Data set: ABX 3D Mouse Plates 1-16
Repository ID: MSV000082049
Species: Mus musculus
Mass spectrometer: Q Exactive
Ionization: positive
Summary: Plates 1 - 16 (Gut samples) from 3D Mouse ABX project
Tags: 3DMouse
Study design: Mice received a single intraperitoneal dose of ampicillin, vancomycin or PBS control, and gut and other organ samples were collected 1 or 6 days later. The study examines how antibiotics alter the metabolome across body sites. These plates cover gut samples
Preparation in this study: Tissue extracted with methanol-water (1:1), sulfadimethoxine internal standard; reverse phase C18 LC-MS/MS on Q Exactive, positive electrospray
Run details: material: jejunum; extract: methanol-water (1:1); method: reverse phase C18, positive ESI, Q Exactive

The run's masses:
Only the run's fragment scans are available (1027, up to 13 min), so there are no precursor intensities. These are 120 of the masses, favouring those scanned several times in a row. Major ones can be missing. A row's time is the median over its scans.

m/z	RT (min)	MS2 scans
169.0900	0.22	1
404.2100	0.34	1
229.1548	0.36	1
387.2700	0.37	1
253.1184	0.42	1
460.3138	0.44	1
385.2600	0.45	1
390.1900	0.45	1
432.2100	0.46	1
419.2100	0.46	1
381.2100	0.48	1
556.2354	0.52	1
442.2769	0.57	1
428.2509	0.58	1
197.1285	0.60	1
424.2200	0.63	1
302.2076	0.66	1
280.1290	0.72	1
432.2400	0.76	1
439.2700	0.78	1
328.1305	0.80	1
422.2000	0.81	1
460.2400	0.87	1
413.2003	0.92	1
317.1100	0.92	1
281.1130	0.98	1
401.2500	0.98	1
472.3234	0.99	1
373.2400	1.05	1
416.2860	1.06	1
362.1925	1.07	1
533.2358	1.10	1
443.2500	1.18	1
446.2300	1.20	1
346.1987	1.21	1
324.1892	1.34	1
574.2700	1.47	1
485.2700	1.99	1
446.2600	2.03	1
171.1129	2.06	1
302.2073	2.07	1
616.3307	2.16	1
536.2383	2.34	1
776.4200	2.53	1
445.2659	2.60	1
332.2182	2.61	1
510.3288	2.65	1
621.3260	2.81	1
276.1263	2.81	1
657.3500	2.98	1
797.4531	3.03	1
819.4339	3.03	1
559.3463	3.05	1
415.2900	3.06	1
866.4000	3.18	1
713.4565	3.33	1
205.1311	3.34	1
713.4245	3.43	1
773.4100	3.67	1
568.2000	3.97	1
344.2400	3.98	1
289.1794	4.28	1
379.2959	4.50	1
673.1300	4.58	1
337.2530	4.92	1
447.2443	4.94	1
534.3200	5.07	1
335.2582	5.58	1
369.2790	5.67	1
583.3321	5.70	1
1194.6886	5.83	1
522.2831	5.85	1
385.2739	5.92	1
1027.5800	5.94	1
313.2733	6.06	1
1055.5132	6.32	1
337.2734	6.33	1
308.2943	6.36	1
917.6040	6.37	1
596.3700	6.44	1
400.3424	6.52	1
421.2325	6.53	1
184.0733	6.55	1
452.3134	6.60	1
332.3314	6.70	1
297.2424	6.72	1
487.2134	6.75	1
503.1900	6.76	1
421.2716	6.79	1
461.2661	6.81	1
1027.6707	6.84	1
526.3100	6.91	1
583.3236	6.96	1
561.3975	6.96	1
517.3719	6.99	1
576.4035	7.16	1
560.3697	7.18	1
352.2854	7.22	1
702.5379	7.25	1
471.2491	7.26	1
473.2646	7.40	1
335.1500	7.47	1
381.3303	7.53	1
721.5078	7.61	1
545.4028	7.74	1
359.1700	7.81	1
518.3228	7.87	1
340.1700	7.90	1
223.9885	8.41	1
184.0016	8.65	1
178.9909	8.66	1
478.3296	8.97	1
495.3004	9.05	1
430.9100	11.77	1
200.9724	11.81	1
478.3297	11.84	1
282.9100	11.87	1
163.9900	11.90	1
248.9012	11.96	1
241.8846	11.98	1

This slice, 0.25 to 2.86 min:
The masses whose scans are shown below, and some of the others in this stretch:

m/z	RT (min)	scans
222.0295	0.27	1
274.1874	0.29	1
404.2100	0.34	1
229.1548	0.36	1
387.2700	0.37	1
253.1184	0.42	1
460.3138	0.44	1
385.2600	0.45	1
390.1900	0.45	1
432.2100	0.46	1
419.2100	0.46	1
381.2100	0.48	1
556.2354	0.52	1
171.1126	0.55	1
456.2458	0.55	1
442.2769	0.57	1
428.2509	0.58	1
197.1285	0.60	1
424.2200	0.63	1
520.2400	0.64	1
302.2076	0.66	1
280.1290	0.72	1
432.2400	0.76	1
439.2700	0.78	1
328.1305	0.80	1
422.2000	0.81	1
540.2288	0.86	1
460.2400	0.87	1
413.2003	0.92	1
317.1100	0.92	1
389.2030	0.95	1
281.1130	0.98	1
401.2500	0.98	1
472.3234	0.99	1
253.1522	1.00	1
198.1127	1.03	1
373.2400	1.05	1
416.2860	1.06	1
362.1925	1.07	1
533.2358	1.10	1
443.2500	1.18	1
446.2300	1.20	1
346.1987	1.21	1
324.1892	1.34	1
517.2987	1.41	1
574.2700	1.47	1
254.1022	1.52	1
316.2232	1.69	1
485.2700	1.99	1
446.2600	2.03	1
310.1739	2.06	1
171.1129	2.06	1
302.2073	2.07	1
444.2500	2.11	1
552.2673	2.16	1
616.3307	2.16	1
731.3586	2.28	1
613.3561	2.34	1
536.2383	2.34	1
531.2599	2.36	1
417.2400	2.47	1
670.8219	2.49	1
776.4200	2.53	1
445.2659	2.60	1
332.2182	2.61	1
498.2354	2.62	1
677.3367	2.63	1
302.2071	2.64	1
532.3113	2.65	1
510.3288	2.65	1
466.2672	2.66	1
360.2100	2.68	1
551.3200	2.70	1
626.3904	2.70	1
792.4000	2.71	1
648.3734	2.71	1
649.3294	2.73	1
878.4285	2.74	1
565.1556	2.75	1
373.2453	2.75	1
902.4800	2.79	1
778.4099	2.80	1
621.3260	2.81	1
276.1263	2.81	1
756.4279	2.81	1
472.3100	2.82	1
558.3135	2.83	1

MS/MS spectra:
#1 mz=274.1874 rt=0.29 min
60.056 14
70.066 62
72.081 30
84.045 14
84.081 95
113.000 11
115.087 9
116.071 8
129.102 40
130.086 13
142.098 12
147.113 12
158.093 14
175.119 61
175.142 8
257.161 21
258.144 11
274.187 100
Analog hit: isoleucylarginine | CCC(C)C(N)C(=O)NC(CCCN=C(N)N)C(=O)O | [M+H]+ | delta -14.0157 | -CH2. Likely C11H23N5O3, observed as [M+H]+. The link is tentative.
Peaks: m/z 70.066 C4H8N+; m/z 72.081 C4H10N+; m/z 84.045 C4H6NO+; m/z 84.081 C5H10N+; m/z 115.087 C5H11N2O+; m/z 116.071 C5H10NO2+; m/z 130.086 C6H12NO2+; m/z 142.098 C6H12N3O+; m/z 147.113 C6H15N2O2+; m/z 158.093 C6H12N3O2+; m/z 175.119 C6H15N4O2+ loss of C5H9NO; m/z 257.161 C11H21N4O3+ loss of NH3; m/z 274.187 C11H24N5O3+ (precursor)

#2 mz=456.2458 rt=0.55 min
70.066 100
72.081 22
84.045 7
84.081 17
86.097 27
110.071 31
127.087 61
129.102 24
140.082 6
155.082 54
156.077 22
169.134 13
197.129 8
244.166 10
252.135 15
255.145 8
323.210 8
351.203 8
Likely formula C20H33N5O7 ([M+H]+, ion C20H34N5O7+).
Candidates for C20H33N5O7 [M+H]+, with the chance of each: CC(C)C(NC(=O)C1CCCN1C(=O)C1CCCN1C(=O)CN)C(=O)NC(CO)C(=O)O (in silico): 0.22; none of these: 0.78
Peaks: m/z 70.066 C4H8N+; m/z 72.081 C4H10N+; m/z 84.045 C4H6NO+; m/z 84.081 C5H10N+; m/z 86.097 C5H12N+; m/z 110.071 C5H8N3+; m/z 127.087 C6H11N2O+; m/z 140.082 C6H10N3O+; m/z 155.082 C7H11N2O2+; m/z 156.077 C6H10N3O2+; m/z 169.134 C9H17N2O+; m/z 197.129 C10H17N2O2+; m/z 244.166 C11H22N3O3+; m/z 252.135 C12H18N3O3+; m/z 351.203 C17H27N4O4+

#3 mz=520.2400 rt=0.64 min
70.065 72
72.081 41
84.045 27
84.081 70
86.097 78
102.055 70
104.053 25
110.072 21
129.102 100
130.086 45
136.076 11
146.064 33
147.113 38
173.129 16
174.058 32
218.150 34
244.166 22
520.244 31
Tentative composition C22H35N5NaO8+. This ion alone may not settle the call.
Peaks: m/z 70.065 C4H8N+; m/z 72.081 C4H10N+; m/z 84.045 C4H6NO+; m/z 84.081 C5H10N+; m/z 86.097 C5H12N+; m/z 102.055 C4H8NO2+; m/z 110.072 C5H8N3+; m/z 130.086 C6H12NO2+; m/z 136.076 C8H10NO+; m/z 147.113 C6H15N2O2+; m/z 173.129 C8H17N2O2+; m/z 218.150 C9H20N3O3+; m/z 244.166 C11H22N3O3+; m/z 520.244 C22H35N5NaO8+ (precursor)

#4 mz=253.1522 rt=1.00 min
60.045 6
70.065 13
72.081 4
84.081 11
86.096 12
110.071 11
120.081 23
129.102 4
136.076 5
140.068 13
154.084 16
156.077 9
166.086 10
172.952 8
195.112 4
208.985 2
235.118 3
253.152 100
Likely formula C11H22N2O3 ([M+Na]+, ion C11H22N2NaO3+).
Peaks: m/z 60.045 C2H6NO+; m/z 70.065 C4H8N+; m/z 72.081 C4H10N+; m/z 84.081 C5H10N+; m/z 86.096 C5H12N+; m/z 120.081 C8H10N+; m/z 136.076 C8H10NO+; m/z 140.068 C5H11NNaO2+; m/z 154.084 C6H13NNaO2+ loss of C5H9NO; m/z 166.086 C9H12NO2+; m/z 253.152 C11H22N2NaO3+ (precursor)

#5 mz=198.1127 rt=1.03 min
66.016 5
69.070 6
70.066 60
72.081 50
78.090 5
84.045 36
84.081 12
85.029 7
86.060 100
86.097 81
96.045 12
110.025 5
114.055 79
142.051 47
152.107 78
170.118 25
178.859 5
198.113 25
The ion is C10H16NO3+.
Peaks: m/z 69.070 C5H9+; m/z 70.066 C4H8N+; m/z 72.081 C4H10N+; m/z 84.045 C4H6NO+; m/z 84.081 C5H10N+; m/z 85.029 C4H5O2+; m/z 86.060 C4H8NO+; m/z 86.097 C5H12N+; m/z 96.045 C5H6NO+; m/z 110.025 C5H4NO2+ loss of C5H12O; m/z 114.055 C5H8NO2+ loss of C5H8O; m/z 142.051 C6H8NO3+ loss of C4H8; m/z 152.107 C9H14NO+ loss of CH2O2; m/z 170.118 C9H16NO2+ loss of CO; m/z 198.113 C10H16NO3+ (precursor)

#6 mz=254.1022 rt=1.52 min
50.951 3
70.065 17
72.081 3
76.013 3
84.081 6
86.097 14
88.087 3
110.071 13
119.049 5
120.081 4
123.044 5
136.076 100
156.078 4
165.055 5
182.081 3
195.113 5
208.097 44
[M+H]+ of C12H15NO5, probably N-Lactoyl-tyrosine (N-Lac-Tyr), CC(O)C(=O)NC(Cc1ccc(O)cc1)C(=O)O.
Candidates for C12H15NO5 [M+H]+, with the chance of each: N-Lactoyl-tyrosine (N-Lac-Tyr), CC(O)C(=O)NC(Cc1ccc(O)cc1)C(=O)O: 0.85; none of these: 0.15
Peaks: m/z 70.065 C4H8N+; m/z 84.081 C5H10N+; m/z 86.097 C5H12N+; m/z 119.049 C8H7O+; m/z 120.081 C8H10N+ phenylalanine immonium; m/z 123.044 C7H7O2+; m/z 136.076 C8H10NO+ tyrosine immonium; m/z 165.055 C9H9O3+ (piece *C(Cc1ccc(O)cc1)C(=O)O); m/z 208.097 C11H14NO3+ loss of CH2O2

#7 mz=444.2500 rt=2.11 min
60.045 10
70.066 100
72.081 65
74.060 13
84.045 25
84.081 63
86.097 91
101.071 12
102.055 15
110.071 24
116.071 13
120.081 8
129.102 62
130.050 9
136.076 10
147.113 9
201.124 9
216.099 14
Ranked ion formulas (unconfirmed): C24H34N3O5+, score 0.54. The first would be C24H33N3O5 as [M+H]+. If C24H34N3O5+: assigned ions: 201.124 C9H17N2O3+, 147.113 C6H15N2O2+, 136.076 C8H10NO+, 130.050 C5H8NO3+, 120.081 C8H10N+, 116.071 C5H10NO2+, 110.071 C5H8N3+, 102.055 C4H8NO2+, 101.071 C4H9N2O+, 86.097 C5H12N+, 84.081 C5H10N+, 84.045 C4H6NO+, 74.060 C3H8NO+, 72.081 C4H10N+, 70.066 C4H8N+, 60.045 C2H6NO+.

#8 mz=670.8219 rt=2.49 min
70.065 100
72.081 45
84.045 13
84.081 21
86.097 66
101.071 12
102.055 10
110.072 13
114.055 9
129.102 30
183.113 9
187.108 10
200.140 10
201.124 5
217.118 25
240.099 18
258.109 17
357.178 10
By mass alone: 114.055 C5H8NO2+, 110.072 C5H8N3+, 102.055 C4H8NO2+, 101.071 C4H9N2O+, 86.097 C5H12N+, 84.081 C5H10N+, 84.045 C4H6NO+, 72.081 C4H10N+, 70.065 C4H8N+. Commonly read as 86.097 (leucine or isoleucine immonium), 84.081 (lysine or pipecolate immonium), 70.065 (proline immonium), though other structures fit.

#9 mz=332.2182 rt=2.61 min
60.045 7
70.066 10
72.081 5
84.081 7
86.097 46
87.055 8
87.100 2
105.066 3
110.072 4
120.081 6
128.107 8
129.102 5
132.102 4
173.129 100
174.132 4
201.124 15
Likely formula C15H29N3O5 ([M+H]+, ion C15H30N3O5+). Likely class: Carboxylic acids and derivatives.
Candidates for C15H29N3O5 [M+H]+, with the chance of each: Ser-Ile-Ile, CCC(C)C(NC(=O)C(NC(=O)C(N)CO)C(C)CC)C(=O)O: 0.16; Ser-Ile-Leu, CCC(C)C(NC(=O)C(N)CO)C(=O)NC(CC(C)C)C(=O)O: 0.10; Ser-Leu-Leu, CC(C)CC(NC(=O)C(CC(C)C)NC(=O)C(N)CO)C(=O)O: 0.04; Ser-Leu-Ile, CCC(C)C(NC(=O)C(CC(C)C)NC(=O)C(N)CO)C(=O)O: 0.04; none of these: 0.66
Peaks: m/z 60.045 C2H6NO+; m/z 70.066 C4H8N+; m/z 72.081 C4H10N+; m/z 84.081 C5H10N+; m/z 86.097 C5H12N+; m/z 87.055 C3H7N2O+; m/z 120.081 C8H10N+; m/z 128.107 C7H14NO+; m/z 132.102 C6H14NO2+; m/z 173.129 C8H17N2O2+; m/z 201.124 C9H17N2O3+

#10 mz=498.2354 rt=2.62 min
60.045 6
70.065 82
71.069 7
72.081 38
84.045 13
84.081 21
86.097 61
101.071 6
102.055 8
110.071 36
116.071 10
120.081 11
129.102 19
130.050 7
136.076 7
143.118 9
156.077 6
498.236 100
Tentative composition C28H33N3NaO4+. This ion alone may not settle the call.
Peaks: m/z 60.045 C2H6NO+; m/z 70.065 C4H8N+; m/z 72.081 C4H10N+; m/z 84.045 C4H6NO+; m/z 84.081 C5H10N+; m/z 86.097 C5H12N+; m/z 101.071 C4H9N2O+; m/z 102.055 C4H8NO2+; m/z 110.071 C5H8N3+; m/z 116.071 C5H10NO2+; m/z 120.081 C8H10N+; m/z 130.050 C5H8NO3+; m/z 136.076 C8H10NO+; m/z 143.118 C7H15N2O+; m/z 156.077 C6H10N3O2+; m/z 498.236 C28H33N3NaO4+ (precursor)

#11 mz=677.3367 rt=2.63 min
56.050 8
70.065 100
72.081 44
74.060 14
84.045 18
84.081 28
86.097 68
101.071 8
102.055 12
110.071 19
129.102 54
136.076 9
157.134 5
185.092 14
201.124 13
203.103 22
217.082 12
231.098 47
By mass alone: 157.134 C8H17N2O+, 110.071 C5H8N3+, 102.055 C4H8NO2+, 101.071 C4H9N2O+, 86.097 C5H12N+, 84.081 C5H10N+, 84.045 C4H6NO+, 74.060 C3H8NO+, 72.081 C4H10N+, 70.065 C4H8N+, 56.050 C3H6N+. Commonly read as 110.071 (histidine immonium), 86.097 (leucine or isoleucine immonium), 84.081 (lysine or pipecolate immonium), though other structures fit.

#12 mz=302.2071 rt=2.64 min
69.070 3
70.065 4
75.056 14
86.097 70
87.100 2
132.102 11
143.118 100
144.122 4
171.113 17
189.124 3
Likely formula C14H27N3O4 ([M+H]+, ion C14H28N3O4+).
Candidates for C14H27N3O4 [M+H]+, with the chance of each: Gly-Ile-Ile, CCC(C)C(NC(=O)C(NC(=O)CN)C(C)CC)C(=O)O: 0.17; Gly-Leu-Ile, CCC(C)C(NC(=O)C(CC(C)C)NC(=O)CN)C(=O)O: 0.05; Gly-Ile-Leu, CCC(C)C(NC(=O)CN)C(=O)NC(CC(C)C)C(=O)O: 0.04; none of these: 0.74
Peaks: m/z 70.065 C4H8N+; m/z 75.056 C2H7N2O+; m/z 86.097 C5H12N+; m/z 132.102 C6H14NO2+; m/z 143.118 C7H15N2O+; m/z 171.113 C8H15N2O2+

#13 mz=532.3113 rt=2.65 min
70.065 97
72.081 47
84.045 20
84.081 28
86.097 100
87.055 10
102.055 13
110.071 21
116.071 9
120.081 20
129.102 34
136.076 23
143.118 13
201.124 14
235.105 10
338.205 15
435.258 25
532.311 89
Likely formula C25H43N5O6 ([M+Na]+, ion C25H43N5NaO6+).
Peaks: m/z 70.065 C4H8N+; m/z 72.081 C4H10N+; m/z 84.045 C4H6NO+; m/z 84.081 C5H10N+; m/z 86.097 C5H12N+; m/z 87.055 C3H7N2O+; m/z 102.055 C4H8NO2+; m/z 110.071 C5H8N3+; m/z 116.071 C5H10NO2+; m/z 120.081 C8H10N+; m/z 136.076 C8H10NO+; m/z 143.118 C7H15N2O+; m/z 201.124 C9H17N2O3+; m/z 435.258 C20H36N4NaO5+ loss of C5H7NO; m/z 532.311 C25H43N5NaO6+ (precursor)

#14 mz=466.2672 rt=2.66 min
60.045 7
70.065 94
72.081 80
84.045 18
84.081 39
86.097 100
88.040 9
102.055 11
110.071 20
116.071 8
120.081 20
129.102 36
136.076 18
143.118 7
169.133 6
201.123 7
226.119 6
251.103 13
By mass alone: 136.076 C8H10NO+, 120.081 C8H10N+, 116.071 C5H10NO2+, 110.071 C5H8N3+, 102.055 C4H8NO2+, 88.040 C3H6NO2+, 86.097 C5H12N+, 84.081 C5H10N+, 84.045 C4H6NO+, 72.081 C4H10N+, 70.065 C4H8N+, 60.045 C2H6NO+. Commonly read as 136.076 (tyrosine immonium), 120.081 (phenylalanine immonium), 110.071 (histidine immonium), though other structures fit.

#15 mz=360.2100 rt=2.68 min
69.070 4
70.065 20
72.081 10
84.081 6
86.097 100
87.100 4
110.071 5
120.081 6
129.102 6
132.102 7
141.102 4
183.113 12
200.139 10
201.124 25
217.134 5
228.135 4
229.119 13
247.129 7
By mass alone: 132.102 C6H14NO2+, 120.081 C8H10N+, 86.097 C5H12N+, 84.081 C5H10N+, 72.081 C4H10N+, 70.065 C4H8N+. Commonly read as 86.097 (leucine or isoleucine immonium), 70.065 (proline immonium), though other structures fit.

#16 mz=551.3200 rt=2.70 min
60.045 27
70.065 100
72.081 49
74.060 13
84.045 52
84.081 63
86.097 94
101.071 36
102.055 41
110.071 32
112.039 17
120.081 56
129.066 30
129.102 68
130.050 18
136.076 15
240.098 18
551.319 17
Tentative composition C26H43N6O7+. A better scan would help confirm this.
Peaks: m/z 60.045 C2H6NO+; m/z 70.065 C4H8N+; m/z 72.081 C4H10N+; m/z 74.060 C3H8NO+; m/z 84.045 C4H6NO+; m/z 84.081 C5H10N+; m/z 86.097 C5H12N+; m/z 101.071 C4H9N2O+; m/z 102.055 C4H8NO2+; m/z 110.071 C5H8N3+; m/z 112.039 C5H6NO2+; m/z 120.081 C8H10N+; m/z 129.066 C5H9N2O2+; m/z 130.050 C5H8NO3+; m/z 136.076 C8H10NO+; m/z 240.098 C10H14N3O4+; m/z 551.319 C26H43N6O7+ (precursor)

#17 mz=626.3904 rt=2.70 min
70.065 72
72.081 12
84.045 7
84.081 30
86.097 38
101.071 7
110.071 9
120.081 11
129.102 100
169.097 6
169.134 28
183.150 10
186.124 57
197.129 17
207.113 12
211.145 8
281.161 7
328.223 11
Likely formula C29H51N7O8 ([M+H]+, ion C29H52N7O8+).
Peaks: m/z 70.065 C4H8N+; m/z 72.081 C4H10N+; m/z 84.045 C4H6NO+; m/z 84.081 C5H10N+; m/z 86.097 C5H12N+; m/z 101.071 C4H9N2O+; m/z 110.071 C5H8N3+; m/z 120.081 C8H10N+; m/z 169.097 C8H13N2O2+; m/z 169.134 C9H17N2O+; m/z 183.150 C10H19N2O+; m/z 186.124 C8H16N3O2+; m/z 197.129 C10H17N2O2+; m/z 207.113 C11H15N2O2+; m/z 211.145 C11H19N2O2+; m/z 328.223 C16H30N3O4+

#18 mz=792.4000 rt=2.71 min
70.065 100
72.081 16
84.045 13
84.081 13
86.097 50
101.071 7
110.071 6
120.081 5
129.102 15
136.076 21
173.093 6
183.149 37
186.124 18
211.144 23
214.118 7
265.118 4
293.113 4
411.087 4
Tentative composition C36H55N8O12+. The selected precursor is its M+1 isotope peak.

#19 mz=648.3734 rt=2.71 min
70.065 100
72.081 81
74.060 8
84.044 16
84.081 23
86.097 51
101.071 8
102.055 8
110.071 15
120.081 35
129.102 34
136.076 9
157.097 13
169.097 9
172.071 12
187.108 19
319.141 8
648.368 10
Appears at about the same time as scan 17, and the two masses fit one molecule, C29H51N7O8, as [M+H]+ there and [M+Na]+ here. Without that clue: By mass alone: 172.071 C6H10N3O3+, 169.097 C8H13N2O2+, 120.081 C8H10N+, 110.071 C5H8N3+, 102.055 C4H8NO2+, 101.071 C4H9N2O+, 86.097 C5H12N+, 84.081 C5H10N+, 84.044 C4H6NO+, 74.060 C3H8NO+, 72.081 C4H10N+, 70.065 C4H8N+. Commonly read as 120.081 (phenylalanine immonium), 110.071 (histidine immonium), 86.097 (leucine or isoleucine immonium), though other structures fit.

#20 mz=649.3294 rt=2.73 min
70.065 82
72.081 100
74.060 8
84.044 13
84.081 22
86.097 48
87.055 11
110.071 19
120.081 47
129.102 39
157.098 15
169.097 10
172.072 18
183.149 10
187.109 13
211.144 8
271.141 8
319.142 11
Tentative composition C29H45N8O9+.
Peaks: m/z 70.065 C4H8N+; m/z 72.081 C4H10N+; m/z 74.060 C3H8NO+; m/z 84.044 C4H6NO+; m/z 84.081 C5H10N+; m/z 86.097 C5H12N+; m/z 87.055 C3H7N2O+; m/z 110.071 C5H8N3+; m/z 120.081 C8H10N+; m/z 157.098 C7H13N2O2+; m/z 169.097 C8H13N2O2+; m/z 172.072 C6H10N3O3+; m/z 183.149 C10H19N2O+; m/z 187.109 C8H15N2O3+; m/z 211.144 C11H19N2O2+; m/z 271.141 C11H19N4O4+

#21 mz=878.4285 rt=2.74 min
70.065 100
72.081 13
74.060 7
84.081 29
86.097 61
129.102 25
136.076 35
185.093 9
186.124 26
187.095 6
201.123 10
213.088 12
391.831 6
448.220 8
Tentative composition C39H60N9O14+. A better scan would help confirm this.
Peaks: m/z 70.065 C4H8N+; m/z 72.081 C4H10N+; m/z 74.060 C3H8NO+; m/z 84.081 C5H10N+; m/z 86.097 C5H12N+; m/z 136.076 C8H10NO+; m/z 185.093 C8H13N2O3+; m/z 186.124 C8H16N3O2+; m/z 201.123 C9H17N2O3+

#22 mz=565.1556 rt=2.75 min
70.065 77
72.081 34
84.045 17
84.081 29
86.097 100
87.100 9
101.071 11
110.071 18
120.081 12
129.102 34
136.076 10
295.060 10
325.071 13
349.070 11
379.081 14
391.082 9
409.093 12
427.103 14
By mass alone: 136.076 C8H10NO+, 120.081 C8H10N+, 110.071 C5H8N3+, 101.071 C4H9N2O+, 86.097 C5H12N+, 84.081 C5H10N+, 84.045 C4H6NO+, 72.081 C4H10N+, 70.065 C4H8N+. Commonly read as 110.071 (histidine immonium), 86.097 (leucine or isoleucine immonium), 84.081 (lysine or pipecolate immonium), though other structures fit.

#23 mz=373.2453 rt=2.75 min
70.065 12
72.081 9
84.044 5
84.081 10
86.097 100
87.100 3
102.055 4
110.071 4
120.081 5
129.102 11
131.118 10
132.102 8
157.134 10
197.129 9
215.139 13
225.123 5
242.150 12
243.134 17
[M+H]+ of C17H32N4O5; a weak lead is Gln-Leu-Ile, CCC(C)C(NC(=O)C(CC(C)C)NC(=O)C(N)CCC(N)=O)C(=O)O or something close to it. Likely class: Carboxylic acids and derivatives.
Peaks: m/z 70.065 C4H8N+; m/z 72.081 C4H10N+; m/z 84.044 C4H6NO+; m/z 84.081 C5H10N+; m/z 86.097 C5H12N+; m/z 110.071 C5H8N3+; m/z 120.081 C8H10N+; m/z 131.118 C6H15N2O+; m/z 132.102 C6H14NO2+; m/z 157.134 C8H17N2O+; m/z 197.129 C10H17N2O2+; m/z 215.139 C10H19N2O3+; m/z 225.123 C11H17N2O3+; m/z 242.150 C11H20N3O3+; m/z 243.134 C11H19N2O4+

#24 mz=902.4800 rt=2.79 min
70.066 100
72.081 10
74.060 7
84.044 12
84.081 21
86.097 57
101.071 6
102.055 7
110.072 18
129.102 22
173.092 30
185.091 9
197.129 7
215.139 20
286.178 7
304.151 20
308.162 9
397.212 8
By mass alone: 173.092 C7H13N2O3+, 102.055 C4H8NO2+, 101.071 C4H9N2O+, 86.097 C5H12N+, 84.081 C5H10N+, 84.044 C4H6NO+, 74.060 C3H8NO+, 72.081 C4H10N+, 70.066 C4H8N+. Commonly read as 86.097 (leucine or isoleucine immonium), 84.081 (lysine or pipecolate immonium), 70.066 (proline immonium), though other structures fit.

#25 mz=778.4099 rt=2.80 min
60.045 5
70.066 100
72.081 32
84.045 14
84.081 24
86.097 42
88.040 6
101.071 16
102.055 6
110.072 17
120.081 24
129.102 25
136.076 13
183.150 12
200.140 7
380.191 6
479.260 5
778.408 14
Tentative composition C35H56N9O11+. This ion alone may not settle the call.
Peaks: m/z 60.045 C2H6NO+; m/z 70.066 C4H8N+; m/z 72.081 C4H10N+; m/z 84.045 C4H6NO+; m/z 84.081 C5H10N+; m/z 86.097 C5H12N+; m/z 88.040 C3H6NO2+; m/z 101.071 C4H9N2O+; m/z 102.055 C4H8NO2+; m/z 110.072 C5H8N3+; m/z 120.081 C8H10N+; m/z 136.076 C8H10NO+; m/z 183.150 C10H19N2O+; m/z 200.140 C9H18N3O2+; m/z 778.408 C35H56N9O11+ (precursor)

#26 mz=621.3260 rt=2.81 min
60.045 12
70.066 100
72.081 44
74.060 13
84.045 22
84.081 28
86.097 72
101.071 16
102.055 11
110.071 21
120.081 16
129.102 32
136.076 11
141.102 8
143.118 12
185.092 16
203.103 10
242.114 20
Likely formula C26H48N6O9S ([M+H]+, ion C26H49N6O9S+). A better scan would help confirm this.
Peaks: m/z 60.045 C2H6NO+; m/z 70.066 C4H8N+; m/z 72.081 C4H10N+; m/z 74.060 C3H8NO+; m/z 84.045 C4H6NO+; m/z 84.081 C5H10N+; m/z 86.097 C5H12N+; m/z 101.071 C4H9N2O+; m/z 102.055 C4H8NO2+; m/z 110.071 C5H8N3+; m/z 120.081 C8H10N+; m/z 136.076 C8H10NO+; m/z 141.102 C7H13N2O+; m/z 143.118 C7H15N2O+; m/z 185.092 C8H13N2O3+; m/z 203.103 C8H15N2O4+; m/z 242.114 C10H16N3O4+

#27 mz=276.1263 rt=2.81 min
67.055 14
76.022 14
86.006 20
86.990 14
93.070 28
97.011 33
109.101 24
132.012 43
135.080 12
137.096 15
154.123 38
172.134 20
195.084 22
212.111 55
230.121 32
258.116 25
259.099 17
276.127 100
Tentatively 2-(7-carboxyheptyl)-1,3-thiazolidine-4-carboxylic acid, O=C(O)CCCCCCCC1NC(C(=O)O)CS1 (C12H21NO4S, [M+H]+).
Candidates for C12H21NO4S [M+H]+, with the chance of each: 2-(7-carboxyheptyl)-1,3-thiazolidine-4-carboxylic acid, O=C(O)CCCCCCCC1NC(C(=O)O)CS1: 0.68; none of these: 0.32
Peaks: m/z 67.055 C5H7+; m/z 76.022 C2H6NS+; m/z 86.006 C3H4NS+; m/z 86.990 C3H3OS+; m/z 93.070 C7H9+; m/z 97.011 C5H5S+; m/z 109.101 C8H13+; m/z 132.012 C4H6NO2S+; m/z 135.080 C9H11O+; m/z 137.096 C9H13O+; m/z 154.123 C9H16NO+; m/z 172.134 C9H18NO2+; m/z 195.084 C11H15OS+; m/z 212.111 C11H18NOS+ loss of CH2O2 + H2O; m/z 230.121 C11H20NO2S+ loss of CH2O2; m/z 258.116 C12H20NO3S+ loss of H2O; m/z 259.099 C12H19O4S+ loss of NH3; m/z 276.127 C12H22NO4S+ (precursor)

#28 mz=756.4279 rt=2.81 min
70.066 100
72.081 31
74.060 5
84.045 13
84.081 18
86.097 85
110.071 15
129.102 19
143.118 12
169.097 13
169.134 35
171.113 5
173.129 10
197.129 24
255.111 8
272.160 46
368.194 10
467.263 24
Ranked ion formulas (unconfirmed): C37H62N3O13+, score 0.15. By mass alone: 173.129 C8H17N2O2+, 169.134 C9H17N2O+, 169.097 C8H13N2O2+, 143.118 C7H15N2O+, 110.071 C5H8N3+, 86.097 C5H12N+, 84.081 C5H10N+, 84.045 C4H6NO+, 74.060 C3H8NO+, 72.081 C4H10N+, 70.066 C4H8N+. Commonly read as 86.097 (leucine or isoleucine immonium), 84.081 (lysine or pipecolate immonium), 70.066 (proline immonium), though other structures fit.

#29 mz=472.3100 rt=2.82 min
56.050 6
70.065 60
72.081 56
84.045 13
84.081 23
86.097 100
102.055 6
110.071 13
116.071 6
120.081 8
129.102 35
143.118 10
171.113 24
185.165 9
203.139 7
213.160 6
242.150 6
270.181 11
By mass alone: 143.118 C7H15N2O+, 120.081 C8H10N+, 116.071 C5H10NO2+, 110.071 C5H8N3+, 102.055 C4H8NO2+, 86.097 C5H12N+, 84.081 C5H10N+, 84.045 C4H6NO+, 72.081 C4H10N+, 70.065 C4H8N+, 56.050 C3H6N+. Commonly read as 86.097 (leucine or isoleucine immonium), 84.081 (lysine or pipecolate immonium), 70.065 (proline immonium), though other structures fit.

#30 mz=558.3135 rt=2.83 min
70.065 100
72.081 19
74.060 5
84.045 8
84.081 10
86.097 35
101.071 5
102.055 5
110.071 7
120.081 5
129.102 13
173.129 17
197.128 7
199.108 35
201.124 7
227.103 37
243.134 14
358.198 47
Likely formula C25H43N5O9 ([M+H]+, ion C25H44N5O9+).
Peaks: m/z 70.065 C4H8N+; m/z 72.081 C4H10N+; m/z 74.060 C3H8NO+; m/z 84.045 C4H6NO+; m/z 84.081 C5H10N+; m/z 86.097 C5H12N+; m/z 101.071 C4H9N2O+; m/z 102.055 C4H8NO2+; m/z 110.071 C5H8N3+; m/z 120.081 C8H10N+; m/z 173.129 C8H17N2O2+; m/z 197.128 C10H17N2O2+; m/z 199.108 C9H15N2O3+; m/z 201.124 C9H17N2O3+; m/z 227.103 C10H15N2O4+; m/z 243.134 C11H19N2O4+; m/z 358.198 C16H28N3O6+

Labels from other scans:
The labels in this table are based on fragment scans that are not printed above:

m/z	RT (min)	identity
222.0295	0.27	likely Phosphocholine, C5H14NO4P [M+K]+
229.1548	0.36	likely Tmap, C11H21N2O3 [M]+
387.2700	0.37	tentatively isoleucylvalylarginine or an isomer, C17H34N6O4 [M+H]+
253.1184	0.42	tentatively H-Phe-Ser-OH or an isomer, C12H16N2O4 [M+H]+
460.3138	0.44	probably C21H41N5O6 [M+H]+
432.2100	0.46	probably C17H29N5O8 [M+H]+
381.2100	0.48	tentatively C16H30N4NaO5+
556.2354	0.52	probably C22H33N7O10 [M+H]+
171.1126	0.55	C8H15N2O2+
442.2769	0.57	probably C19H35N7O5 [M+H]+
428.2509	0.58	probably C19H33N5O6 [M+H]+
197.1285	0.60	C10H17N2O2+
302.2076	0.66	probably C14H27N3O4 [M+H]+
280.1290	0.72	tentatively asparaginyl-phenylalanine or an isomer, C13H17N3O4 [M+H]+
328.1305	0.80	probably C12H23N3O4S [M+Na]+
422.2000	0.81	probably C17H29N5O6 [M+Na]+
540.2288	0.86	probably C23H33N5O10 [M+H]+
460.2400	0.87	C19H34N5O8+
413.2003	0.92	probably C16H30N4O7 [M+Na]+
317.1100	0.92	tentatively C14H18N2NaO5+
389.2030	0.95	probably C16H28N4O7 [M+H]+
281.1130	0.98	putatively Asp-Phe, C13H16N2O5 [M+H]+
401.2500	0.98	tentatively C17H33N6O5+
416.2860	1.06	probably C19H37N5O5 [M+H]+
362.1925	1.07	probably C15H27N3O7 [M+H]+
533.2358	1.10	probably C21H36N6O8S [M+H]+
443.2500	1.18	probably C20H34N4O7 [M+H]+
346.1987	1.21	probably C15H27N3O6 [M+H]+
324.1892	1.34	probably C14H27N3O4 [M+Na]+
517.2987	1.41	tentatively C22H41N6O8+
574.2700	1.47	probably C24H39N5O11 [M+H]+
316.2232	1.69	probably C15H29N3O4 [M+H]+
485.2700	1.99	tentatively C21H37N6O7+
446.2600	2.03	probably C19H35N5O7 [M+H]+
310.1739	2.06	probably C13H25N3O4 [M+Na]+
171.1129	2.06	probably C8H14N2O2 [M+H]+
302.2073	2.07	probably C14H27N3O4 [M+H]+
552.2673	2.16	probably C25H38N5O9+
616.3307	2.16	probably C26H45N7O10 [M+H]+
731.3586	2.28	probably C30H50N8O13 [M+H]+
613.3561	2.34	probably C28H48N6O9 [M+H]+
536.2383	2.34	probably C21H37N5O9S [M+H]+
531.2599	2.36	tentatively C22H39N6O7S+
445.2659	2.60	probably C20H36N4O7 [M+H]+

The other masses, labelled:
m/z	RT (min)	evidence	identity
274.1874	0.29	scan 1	probably C11H23N5O3 [M+H]+
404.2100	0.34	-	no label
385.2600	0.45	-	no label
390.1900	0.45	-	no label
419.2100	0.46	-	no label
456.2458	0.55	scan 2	probably C20H33N5O7 [M+H]+
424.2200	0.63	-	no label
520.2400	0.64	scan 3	tentatively C22H35N5NaO8+
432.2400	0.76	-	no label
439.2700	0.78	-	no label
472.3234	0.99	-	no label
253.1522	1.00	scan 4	probably C11H22N2O3 [M+Na]+
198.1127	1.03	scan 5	C10H16NO3+
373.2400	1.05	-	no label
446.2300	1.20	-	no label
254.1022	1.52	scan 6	likely N-Lactoyl-tyrosine (N-Lac-Tyr), C12H15NO5 [M+H]+
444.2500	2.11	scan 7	no label
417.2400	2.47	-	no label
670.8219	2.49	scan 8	no label
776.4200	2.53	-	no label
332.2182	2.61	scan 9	probably C15H29N3O5 [M+H]+
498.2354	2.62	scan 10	tentatively C28H33N3NaO4+
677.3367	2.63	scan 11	no label
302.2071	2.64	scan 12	probably C14H27N3O4 [M+H]+
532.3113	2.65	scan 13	probably C25H43N5O6 [M+Na]+
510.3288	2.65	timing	probably [M+H]+ of the molecule that gives 532.3113 (C25H43N5O6)
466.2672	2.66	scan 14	no label
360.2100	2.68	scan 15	no label
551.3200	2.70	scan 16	tentatively C26H43N6O7+
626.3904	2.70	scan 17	probably C29H51N7O8 [M+H]+
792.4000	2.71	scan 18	perhaps an isotope peak of C36H55N8O12+
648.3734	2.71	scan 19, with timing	probably [M+Na]+ of the molecule that gives 626.3904 (C29H51N7O8)
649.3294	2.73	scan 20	tentatively C29H45N8O9+
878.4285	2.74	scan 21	tentatively C39H60N9O14+
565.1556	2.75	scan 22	no label
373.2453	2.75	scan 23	tentatively Gln-Leu-Ile or an isomer, C17H32N4O5 [M+H]+
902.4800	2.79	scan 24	no label
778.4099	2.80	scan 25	tentatively C35H56N9O11+
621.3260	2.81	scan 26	probably C26H48N6O9S [M+H]+
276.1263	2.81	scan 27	tentatively 2-(7-carboxyheptyl)-1,3-thiazolidine-4-carboxylic acid, C12H21NO4S [M+H]+
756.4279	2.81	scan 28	no label
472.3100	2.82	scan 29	no label
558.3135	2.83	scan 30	probably C25H43N5O9 [M+H]+

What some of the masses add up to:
- At 2.65 min, 2 masses probably come from one molecule, C25H43N5O6: 532.3113 [M+Na]+ and 510.3288 [M+H]+.
- At 2.70 min, 2 masses probably come from one molecule, C29H51N7O8: 626.3904 [M+H]+ and 648.3734 [M+Na]+.